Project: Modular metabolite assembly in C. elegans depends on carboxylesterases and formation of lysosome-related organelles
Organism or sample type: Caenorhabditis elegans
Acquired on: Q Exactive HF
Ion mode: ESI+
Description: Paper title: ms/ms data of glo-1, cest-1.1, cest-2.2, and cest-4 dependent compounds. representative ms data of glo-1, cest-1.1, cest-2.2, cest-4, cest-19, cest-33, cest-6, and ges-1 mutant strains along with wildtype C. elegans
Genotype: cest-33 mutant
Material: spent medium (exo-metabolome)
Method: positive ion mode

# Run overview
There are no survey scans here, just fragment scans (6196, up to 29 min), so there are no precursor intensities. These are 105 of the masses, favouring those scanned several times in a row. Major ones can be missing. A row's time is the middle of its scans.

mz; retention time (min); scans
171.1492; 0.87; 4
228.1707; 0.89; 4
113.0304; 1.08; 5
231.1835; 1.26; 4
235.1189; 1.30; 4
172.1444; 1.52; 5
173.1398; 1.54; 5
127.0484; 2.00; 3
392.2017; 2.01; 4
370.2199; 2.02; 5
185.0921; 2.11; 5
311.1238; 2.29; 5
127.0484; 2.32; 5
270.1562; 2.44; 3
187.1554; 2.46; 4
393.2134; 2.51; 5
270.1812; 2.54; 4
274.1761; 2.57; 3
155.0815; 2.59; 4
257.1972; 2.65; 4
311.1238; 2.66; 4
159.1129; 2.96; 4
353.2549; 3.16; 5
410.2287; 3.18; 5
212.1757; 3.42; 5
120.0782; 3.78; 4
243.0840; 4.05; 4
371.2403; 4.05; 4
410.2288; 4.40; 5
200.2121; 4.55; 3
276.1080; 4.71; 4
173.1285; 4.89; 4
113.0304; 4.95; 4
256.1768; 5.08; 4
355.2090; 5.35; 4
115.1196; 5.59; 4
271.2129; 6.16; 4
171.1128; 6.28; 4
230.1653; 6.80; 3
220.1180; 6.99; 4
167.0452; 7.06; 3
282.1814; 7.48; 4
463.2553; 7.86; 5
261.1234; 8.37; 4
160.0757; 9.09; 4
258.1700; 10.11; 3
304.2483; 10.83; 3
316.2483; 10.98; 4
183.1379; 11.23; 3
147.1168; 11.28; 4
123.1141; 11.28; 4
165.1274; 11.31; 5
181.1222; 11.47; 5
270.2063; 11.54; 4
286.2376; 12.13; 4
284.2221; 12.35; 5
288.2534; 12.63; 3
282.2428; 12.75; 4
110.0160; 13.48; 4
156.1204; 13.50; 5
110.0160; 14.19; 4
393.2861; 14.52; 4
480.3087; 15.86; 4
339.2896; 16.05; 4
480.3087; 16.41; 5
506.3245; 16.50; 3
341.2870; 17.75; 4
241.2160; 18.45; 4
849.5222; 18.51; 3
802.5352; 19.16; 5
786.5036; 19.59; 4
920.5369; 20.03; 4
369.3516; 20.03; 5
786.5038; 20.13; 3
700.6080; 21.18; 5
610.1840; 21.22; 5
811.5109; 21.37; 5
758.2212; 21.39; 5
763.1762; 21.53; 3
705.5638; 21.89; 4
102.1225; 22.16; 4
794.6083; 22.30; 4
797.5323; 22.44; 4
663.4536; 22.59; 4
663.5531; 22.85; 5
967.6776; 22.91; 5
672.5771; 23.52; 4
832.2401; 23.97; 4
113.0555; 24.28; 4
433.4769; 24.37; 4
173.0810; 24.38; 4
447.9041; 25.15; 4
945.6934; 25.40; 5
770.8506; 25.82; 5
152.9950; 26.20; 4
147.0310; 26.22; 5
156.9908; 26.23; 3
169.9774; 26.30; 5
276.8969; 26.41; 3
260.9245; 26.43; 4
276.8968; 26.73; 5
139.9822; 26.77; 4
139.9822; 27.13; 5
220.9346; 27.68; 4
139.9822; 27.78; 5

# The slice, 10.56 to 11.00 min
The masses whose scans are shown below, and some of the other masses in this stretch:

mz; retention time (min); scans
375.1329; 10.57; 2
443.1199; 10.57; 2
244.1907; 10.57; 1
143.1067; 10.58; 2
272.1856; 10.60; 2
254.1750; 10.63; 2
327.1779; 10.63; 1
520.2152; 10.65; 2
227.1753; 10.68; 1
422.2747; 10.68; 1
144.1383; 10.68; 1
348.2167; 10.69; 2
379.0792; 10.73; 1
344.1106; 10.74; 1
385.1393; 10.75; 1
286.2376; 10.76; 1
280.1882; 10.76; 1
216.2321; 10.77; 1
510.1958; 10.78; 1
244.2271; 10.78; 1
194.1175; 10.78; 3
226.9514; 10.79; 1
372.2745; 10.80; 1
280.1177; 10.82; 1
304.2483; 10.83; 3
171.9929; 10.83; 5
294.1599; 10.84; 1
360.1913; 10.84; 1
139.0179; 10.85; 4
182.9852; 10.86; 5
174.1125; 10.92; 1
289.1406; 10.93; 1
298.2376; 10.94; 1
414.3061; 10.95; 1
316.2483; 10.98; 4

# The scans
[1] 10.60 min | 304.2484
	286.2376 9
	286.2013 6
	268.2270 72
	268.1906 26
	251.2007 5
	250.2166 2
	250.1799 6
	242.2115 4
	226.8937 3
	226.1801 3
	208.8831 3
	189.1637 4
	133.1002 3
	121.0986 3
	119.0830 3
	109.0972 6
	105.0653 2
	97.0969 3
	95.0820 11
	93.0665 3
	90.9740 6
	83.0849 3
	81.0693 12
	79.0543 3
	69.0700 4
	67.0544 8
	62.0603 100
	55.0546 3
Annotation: C16H34NO4+; most likely C16H33NO4 as [M+H]+. No structure assigned. (p = 0.96).
Annotated peaks:
m/z 286.2376 C16H32NO3+ (H2O lost)
m/z 268.2270 C16H30NO2+ (2 H2O lost)
m/z 81.0693 C6H9+
m/z 69.0700 C5H9+
m/z 67.0544 C5H7+
m/z 62.0603 C2H8NO+

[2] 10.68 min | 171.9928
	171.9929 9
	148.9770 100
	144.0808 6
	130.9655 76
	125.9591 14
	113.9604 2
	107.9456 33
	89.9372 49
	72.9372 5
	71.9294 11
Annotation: Reads as inorganic or metal-containing ion. (p = 0.80)

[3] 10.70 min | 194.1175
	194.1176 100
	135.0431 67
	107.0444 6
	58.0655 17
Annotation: [M]+ of C11H16NO2; best candidate, uncertain: (4-carboxyphenyl)methyl-trimethylazanium, C[N+](C)(C)Cc1ccc(C(=O)O)cc1. (p = 0.58).
Candidates for C11H16NO2 [M]+, with the chance of each:
(4-carboxyphenyl)methyl-trimethylazanium, C[N+](C)(C)Cc1ccc(C(=O)O)cc1 (0.58)
(3-carboxyphenyl)methyl-trimethylazanium, C[N+](C)(C)Cc1cccc(C(=O)O)c1 (0.06)
none of these (0.36)
Annotated peaks:
m/z 194.1176 precursor
m/z 135.0431 C8H7O2+ (C3H9N lost)
m/z 58.0655 C3H8N+

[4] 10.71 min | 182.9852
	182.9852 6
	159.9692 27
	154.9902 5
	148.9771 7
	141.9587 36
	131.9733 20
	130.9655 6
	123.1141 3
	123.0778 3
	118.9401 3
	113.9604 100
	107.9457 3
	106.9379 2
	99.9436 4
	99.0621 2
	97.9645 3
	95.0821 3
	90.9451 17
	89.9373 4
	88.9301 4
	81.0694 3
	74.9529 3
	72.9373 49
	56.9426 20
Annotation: Reads as inorganic or metal-containing ion. (p = 0.80)

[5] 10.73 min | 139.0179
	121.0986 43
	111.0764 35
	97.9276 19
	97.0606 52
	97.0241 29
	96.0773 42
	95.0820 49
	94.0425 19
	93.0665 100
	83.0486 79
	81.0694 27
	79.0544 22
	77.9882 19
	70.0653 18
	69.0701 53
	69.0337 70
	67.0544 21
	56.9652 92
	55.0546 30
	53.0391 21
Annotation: No confident match or formula.

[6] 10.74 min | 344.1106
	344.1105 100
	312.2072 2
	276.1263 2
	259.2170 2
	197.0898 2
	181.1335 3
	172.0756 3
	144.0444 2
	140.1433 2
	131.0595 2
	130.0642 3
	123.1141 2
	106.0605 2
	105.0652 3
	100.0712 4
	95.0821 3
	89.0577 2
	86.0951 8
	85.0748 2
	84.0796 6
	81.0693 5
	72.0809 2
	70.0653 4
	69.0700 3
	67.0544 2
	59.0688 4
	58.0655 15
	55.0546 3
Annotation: Ion formula probably C16H19NNaO6+. (p = 0.57).
Annotated peaks:
m/z 344.1105 precursor
m/z 172.0756 C11H10NO+
m/z 144.0444 C9H6NO+
m/z 130.0642 C9H8N+
m/z 86.0951 C5H12N+
m/z 84.0796 C5H10N+
m/z 81.0693 C6H9+
m/z 72.0809 C4H10N+
m/z 70.0653 C4H8N+
m/z 69.0700 C5H9+
m/z 67.0544 C5H7+
m/z 58.0655 C3H8N+
m/z 55.0546 C4H7+

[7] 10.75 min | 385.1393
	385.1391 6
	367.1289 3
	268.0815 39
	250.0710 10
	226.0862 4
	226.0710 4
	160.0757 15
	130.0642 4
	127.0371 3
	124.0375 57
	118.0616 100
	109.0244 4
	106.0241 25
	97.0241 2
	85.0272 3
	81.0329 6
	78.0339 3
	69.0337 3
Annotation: [M+H]+ of C20H20N2O6; a weak lead is O=C(OCC1OC(n2ccc3ccccc32)C(O)C(O)C1O)c1cccnc1 or something close to it. (p = 0.52).
Candidates for C20H20N2O6 [M+H]+, with the chance of each:
O=C(OCC1OC(n2ccc3ccccc32)C(O)C(O)C1O)c1cccnc1 (0.39)
none of these (0.61)
Annotated peaks:
m/z 385.1391 precursor
m/z 268.0815 C12H14NO6+
m/z 250.0710 C12H12NO5+
m/z 226.0862 C14H12NO2+
m/z 226.0710 C10H12NO5+
m/z 160.0757 C10H10NO+
m/z 81.0329 C5H5O+

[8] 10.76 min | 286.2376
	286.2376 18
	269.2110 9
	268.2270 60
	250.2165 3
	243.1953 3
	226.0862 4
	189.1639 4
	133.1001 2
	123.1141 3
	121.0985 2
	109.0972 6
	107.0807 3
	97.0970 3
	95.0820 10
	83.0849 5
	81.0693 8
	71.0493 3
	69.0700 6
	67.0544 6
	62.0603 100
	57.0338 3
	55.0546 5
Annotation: Appears at about the same time as scan 1, and together they fit one molecule, C16H33NO4, as [M+H]+ there and [M+H-H2O]+ here. That would make the ion C16H32NO3+.
Annotated peaks:
m/z 286.2376 precursor
m/z 269.2110 C16H29O3+ (NH3 lost)
m/z 268.2270 C16H30NO2+ (H2O lost)
m/z 189.1639 C14H21+
m/z 83.0849 C6H11+
m/z 81.0693 C6H9+
m/z 69.0700 C5H9+
m/z 67.0544 C5H7+
m/z 62.0603 C2H8NO+
m/z 55.0546 C4H7+

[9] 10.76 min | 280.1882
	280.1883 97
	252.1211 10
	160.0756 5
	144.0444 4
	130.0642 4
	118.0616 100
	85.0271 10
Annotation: C14H27NNaO3+; most likely C14H27NO3 as [M+Na]+. No structure assigned. Another ion of the same compound would help confirm this. (p = 0.91).
Annotated peaks:
m/z 280.1883 precursor
m/z 118.0616 C6H9NNa+
m/z 85.0271 C4H5O2+

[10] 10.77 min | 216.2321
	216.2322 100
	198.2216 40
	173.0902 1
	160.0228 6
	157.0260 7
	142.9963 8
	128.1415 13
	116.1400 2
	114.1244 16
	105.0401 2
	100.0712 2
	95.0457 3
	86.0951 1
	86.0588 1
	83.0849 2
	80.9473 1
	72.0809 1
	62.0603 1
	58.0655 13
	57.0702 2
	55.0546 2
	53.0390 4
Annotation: C13H30NO+; most likely C13H29NO as [M+H]+. No structure assigned. (p = 0.98).
Annotated peaks:
m/z 216.2322 precursor
m/z 198.2216 C13H28N+ (H2O lost)
m/z 58.0655 C3H8N+
m/z 57.0702 C4H9+
m/z 55.0546 C4H7+
m/z 53.0390 C4H5+

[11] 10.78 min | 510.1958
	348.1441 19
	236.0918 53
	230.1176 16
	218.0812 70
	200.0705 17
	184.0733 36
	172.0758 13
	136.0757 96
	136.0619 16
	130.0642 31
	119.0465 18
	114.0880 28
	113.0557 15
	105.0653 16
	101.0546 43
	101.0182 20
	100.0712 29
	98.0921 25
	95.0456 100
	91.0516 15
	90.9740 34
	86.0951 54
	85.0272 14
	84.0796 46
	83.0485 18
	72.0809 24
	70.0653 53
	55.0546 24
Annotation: Fragments with one fitting formula: 136.0757 C8H10NO+, 130.0642 C9H8N+, 105.0653 C3H9N2O2+, 83.0485 C5H7O+, 72.0809 C4H10N+, 70.0653 C4H8N+.

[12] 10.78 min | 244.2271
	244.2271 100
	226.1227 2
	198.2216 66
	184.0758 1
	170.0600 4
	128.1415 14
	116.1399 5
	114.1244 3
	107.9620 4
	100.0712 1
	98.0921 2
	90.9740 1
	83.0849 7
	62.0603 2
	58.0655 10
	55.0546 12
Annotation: C14H30NO2+; most likely C14H29NO2 as [M+H]+. No structure assigned. (p = 0.98).
Candidates for C14H29NO2 [M+H]+, with the chance of each:
2-(undecylamino)propanoic acid, CCCCCCCCCCCNC(C)C(=O)O (0.06)
CCCCCCCCNC(C(=O)O)C(C)CC (0.04)
none of these (0.90)
Annotated peaks:
m/z 244.2271 precursor
m/z 198.2216 C13H28N+ (CH2O2 lost)
m/z 83.0849 C6H11+
m/z 58.0655 C3H8N+
m/z 55.0546 C4H7+

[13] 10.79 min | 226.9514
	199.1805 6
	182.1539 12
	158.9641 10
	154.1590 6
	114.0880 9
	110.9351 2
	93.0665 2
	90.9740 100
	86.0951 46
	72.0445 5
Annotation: Reads as salt cluster ion. (p = 0.97)

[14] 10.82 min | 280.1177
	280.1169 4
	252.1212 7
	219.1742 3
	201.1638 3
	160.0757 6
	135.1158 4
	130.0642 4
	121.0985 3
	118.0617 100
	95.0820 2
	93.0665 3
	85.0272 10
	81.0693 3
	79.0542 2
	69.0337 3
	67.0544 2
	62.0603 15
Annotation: [M+H]+ of C14H17NO5; best candidate, uncertain: iglu#1, OCC1OC(n2ccc3ccccc32)C(O)C(O)C1O. (p = 0.51).
Candidates for C14H17NO5 [M+H]+, with the chance of each:
iglu#1, OCC1OC(n2ccc3ccccc32)C(O)C(O)C1O (0.51)
none of these (0.49)
Annotated peaks:
m/z 280.1169 precursor
m/z 252.1212 C13H18NO4+ (CO lost)
m/z 160.0757 C10H10NO+
m/z 135.1158 C10H15+
m/z 130.0642 C9H8N+
m/z 85.0272 C4H5O2+
m/z 62.0603 C2H8NO+

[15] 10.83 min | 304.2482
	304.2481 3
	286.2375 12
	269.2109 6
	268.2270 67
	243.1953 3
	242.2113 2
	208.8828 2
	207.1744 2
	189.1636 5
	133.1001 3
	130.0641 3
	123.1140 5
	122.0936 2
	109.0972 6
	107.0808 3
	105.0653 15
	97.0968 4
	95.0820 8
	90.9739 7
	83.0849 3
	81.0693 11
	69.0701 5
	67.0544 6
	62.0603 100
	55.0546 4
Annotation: C16H34NO4+; most likely C16H33NO4 as [M+H]+. No structure assigned. (p = 0.97).
Annotated peaks:
m/z 304.2481 precursor
m/z 286.2375 C16H32NO3+ (H2O lost)
m/z 269.2109 C16H29O3+ (H2O + NH3 lost)
m/z 268.2270 C16H30NO2+ (2 H2O lost)
m/z 189.1636 C14H21+
m/z 81.0693 C6H9+
m/z 69.0701 C5H9+
m/z 67.0544 C5H7+
m/z 62.0603 C2H8NO+
m/z 55.0546 C4H7+

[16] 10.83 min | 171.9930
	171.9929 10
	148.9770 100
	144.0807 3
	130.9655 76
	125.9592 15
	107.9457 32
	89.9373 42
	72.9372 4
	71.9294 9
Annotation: Reads as inorganic or metal-containing ion. (p = 0.80)

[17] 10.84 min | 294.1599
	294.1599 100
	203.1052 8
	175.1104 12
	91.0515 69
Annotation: C18H20N3O+; most likely C18H19N3O as [M+H]+. No structure assigned.

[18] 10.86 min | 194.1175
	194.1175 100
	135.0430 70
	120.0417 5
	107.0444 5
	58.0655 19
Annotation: [M]+ of C11H16NO2; best candidate, uncertain: (4-carboxyphenyl)methyl-trimethylazanium, C[N+](C)(C)Cc1ccc(C(=O)O)cc1. (p = 0.58).
Candidates for C11H16NO2 [M]+, with the chance of each:
(4-carboxyphenyl)methyl-trimethylazanium, C[N+](C)(C)Cc1ccc(C(=O)O)cc1 (0.58)
(3-carboxyphenyl)methyl-trimethylazanium, C[N+](C)(C)Cc1cccc(C(=O)O)c1 (0.06)
none of these (0.36)
Annotated peaks:
m/z 194.1175 precursor
m/z 135.0430 C8H7O2+ (C3H9N lost)
m/z 58.0655 C3H8N+

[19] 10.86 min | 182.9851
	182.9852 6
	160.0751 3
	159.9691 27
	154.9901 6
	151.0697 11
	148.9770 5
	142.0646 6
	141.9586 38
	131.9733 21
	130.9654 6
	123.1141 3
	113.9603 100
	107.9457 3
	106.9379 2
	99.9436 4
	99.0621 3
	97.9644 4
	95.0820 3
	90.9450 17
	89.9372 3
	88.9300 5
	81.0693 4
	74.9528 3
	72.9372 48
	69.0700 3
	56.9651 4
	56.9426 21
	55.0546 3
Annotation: Reads as inorganic or metal-containing ion. (p = 0.80)

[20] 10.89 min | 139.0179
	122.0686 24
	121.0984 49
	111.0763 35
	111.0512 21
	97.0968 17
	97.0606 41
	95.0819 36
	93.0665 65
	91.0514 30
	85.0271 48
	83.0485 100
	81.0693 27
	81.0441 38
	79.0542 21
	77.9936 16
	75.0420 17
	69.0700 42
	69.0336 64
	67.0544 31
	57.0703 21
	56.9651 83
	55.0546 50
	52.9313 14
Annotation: No confident match or formula.

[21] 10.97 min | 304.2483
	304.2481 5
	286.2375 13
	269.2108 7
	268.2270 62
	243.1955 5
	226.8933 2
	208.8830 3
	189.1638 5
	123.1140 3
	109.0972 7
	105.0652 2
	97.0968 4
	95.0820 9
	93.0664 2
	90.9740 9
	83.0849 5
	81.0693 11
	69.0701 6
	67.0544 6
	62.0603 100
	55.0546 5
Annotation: C16H34NO4+; most likely C16H33NO4 as [M+H]+. No structure assigned. (p = 0.97).
Annotated peaks:
m/z 304.2481 precursor
m/z 286.2375 C16H32NO3+ (H2O lost)
m/z 269.2108 C16H29O3+ (H2O + NH3 lost)
m/z 268.2270 C16H30NO2+ (2 H2O lost)
m/z 243.1955 C14H27O3+ (C2H7NO lost)
m/z 189.1638 C14H21+
m/z 83.0849 C6H11+
m/z 81.0693 C6H9+
m/z 69.0701 C5H9+
m/z 67.0544 C5H7+
m/z 62.0603 C2H8NO+
m/z 55.0546 C4H7+

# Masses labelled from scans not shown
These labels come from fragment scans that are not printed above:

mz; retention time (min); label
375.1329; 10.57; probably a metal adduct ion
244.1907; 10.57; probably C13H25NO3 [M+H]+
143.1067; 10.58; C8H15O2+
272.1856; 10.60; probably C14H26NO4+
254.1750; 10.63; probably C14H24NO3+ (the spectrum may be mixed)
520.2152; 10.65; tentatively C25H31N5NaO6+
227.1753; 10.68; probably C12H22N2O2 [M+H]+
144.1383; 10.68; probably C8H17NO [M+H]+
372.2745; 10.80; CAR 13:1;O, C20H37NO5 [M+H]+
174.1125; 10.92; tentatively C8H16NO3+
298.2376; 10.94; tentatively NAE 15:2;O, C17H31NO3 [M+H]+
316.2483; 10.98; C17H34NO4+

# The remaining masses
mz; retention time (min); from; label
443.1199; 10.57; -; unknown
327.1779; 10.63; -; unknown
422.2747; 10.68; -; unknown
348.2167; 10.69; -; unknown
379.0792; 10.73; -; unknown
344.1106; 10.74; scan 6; tentatively C16H19NNaO6+
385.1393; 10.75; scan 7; tentatively O=C(OCC1OC(n2ccc3ccccc32)C(O)C(O)C1O)c1cccnc1 or an isomer, C20H20N2O6 [M+H]+
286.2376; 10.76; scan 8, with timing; probably [M+H-H2O]+ of the molecule that gives 304.2483 (C16H33NO4)
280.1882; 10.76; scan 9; probably C14H27NO3 [M+Na]+
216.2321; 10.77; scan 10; probably C13H29NO [M+H]+
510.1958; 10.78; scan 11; unknown
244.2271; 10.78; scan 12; probably C14H29NO2 [M+H]+
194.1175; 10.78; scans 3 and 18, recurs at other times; tentatively (4-carboxyphenyl)methyl-trimethylazanium, C11H16NO2 [M]+, usually a lab contaminant (perhaps background, or a peak's tail)
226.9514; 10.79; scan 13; probably a salt cluster ion
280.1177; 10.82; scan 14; tentatively iglu#1, C14H17NO5 [M+H]+
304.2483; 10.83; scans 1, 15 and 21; probably C16H33NO4 [M+H]+
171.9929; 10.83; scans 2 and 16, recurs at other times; probably an inorganic or metal-containing ion (perhaps background, or a peak's tail)
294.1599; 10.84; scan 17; probably C18H19N3O [M+H]+
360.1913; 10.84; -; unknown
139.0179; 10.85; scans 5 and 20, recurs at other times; unknown (perhaps background, or a peak's tail)
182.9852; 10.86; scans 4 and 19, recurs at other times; probably an inorganic or metal-containing ion (perhaps background, or a peak's tail)
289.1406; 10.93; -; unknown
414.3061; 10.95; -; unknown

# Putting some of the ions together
- At 10.83 min, 2 masses probably come from one molecule, C16H33NO4: 304.2483 [M+H]+ and 286.2376 [M+H-H2O]+.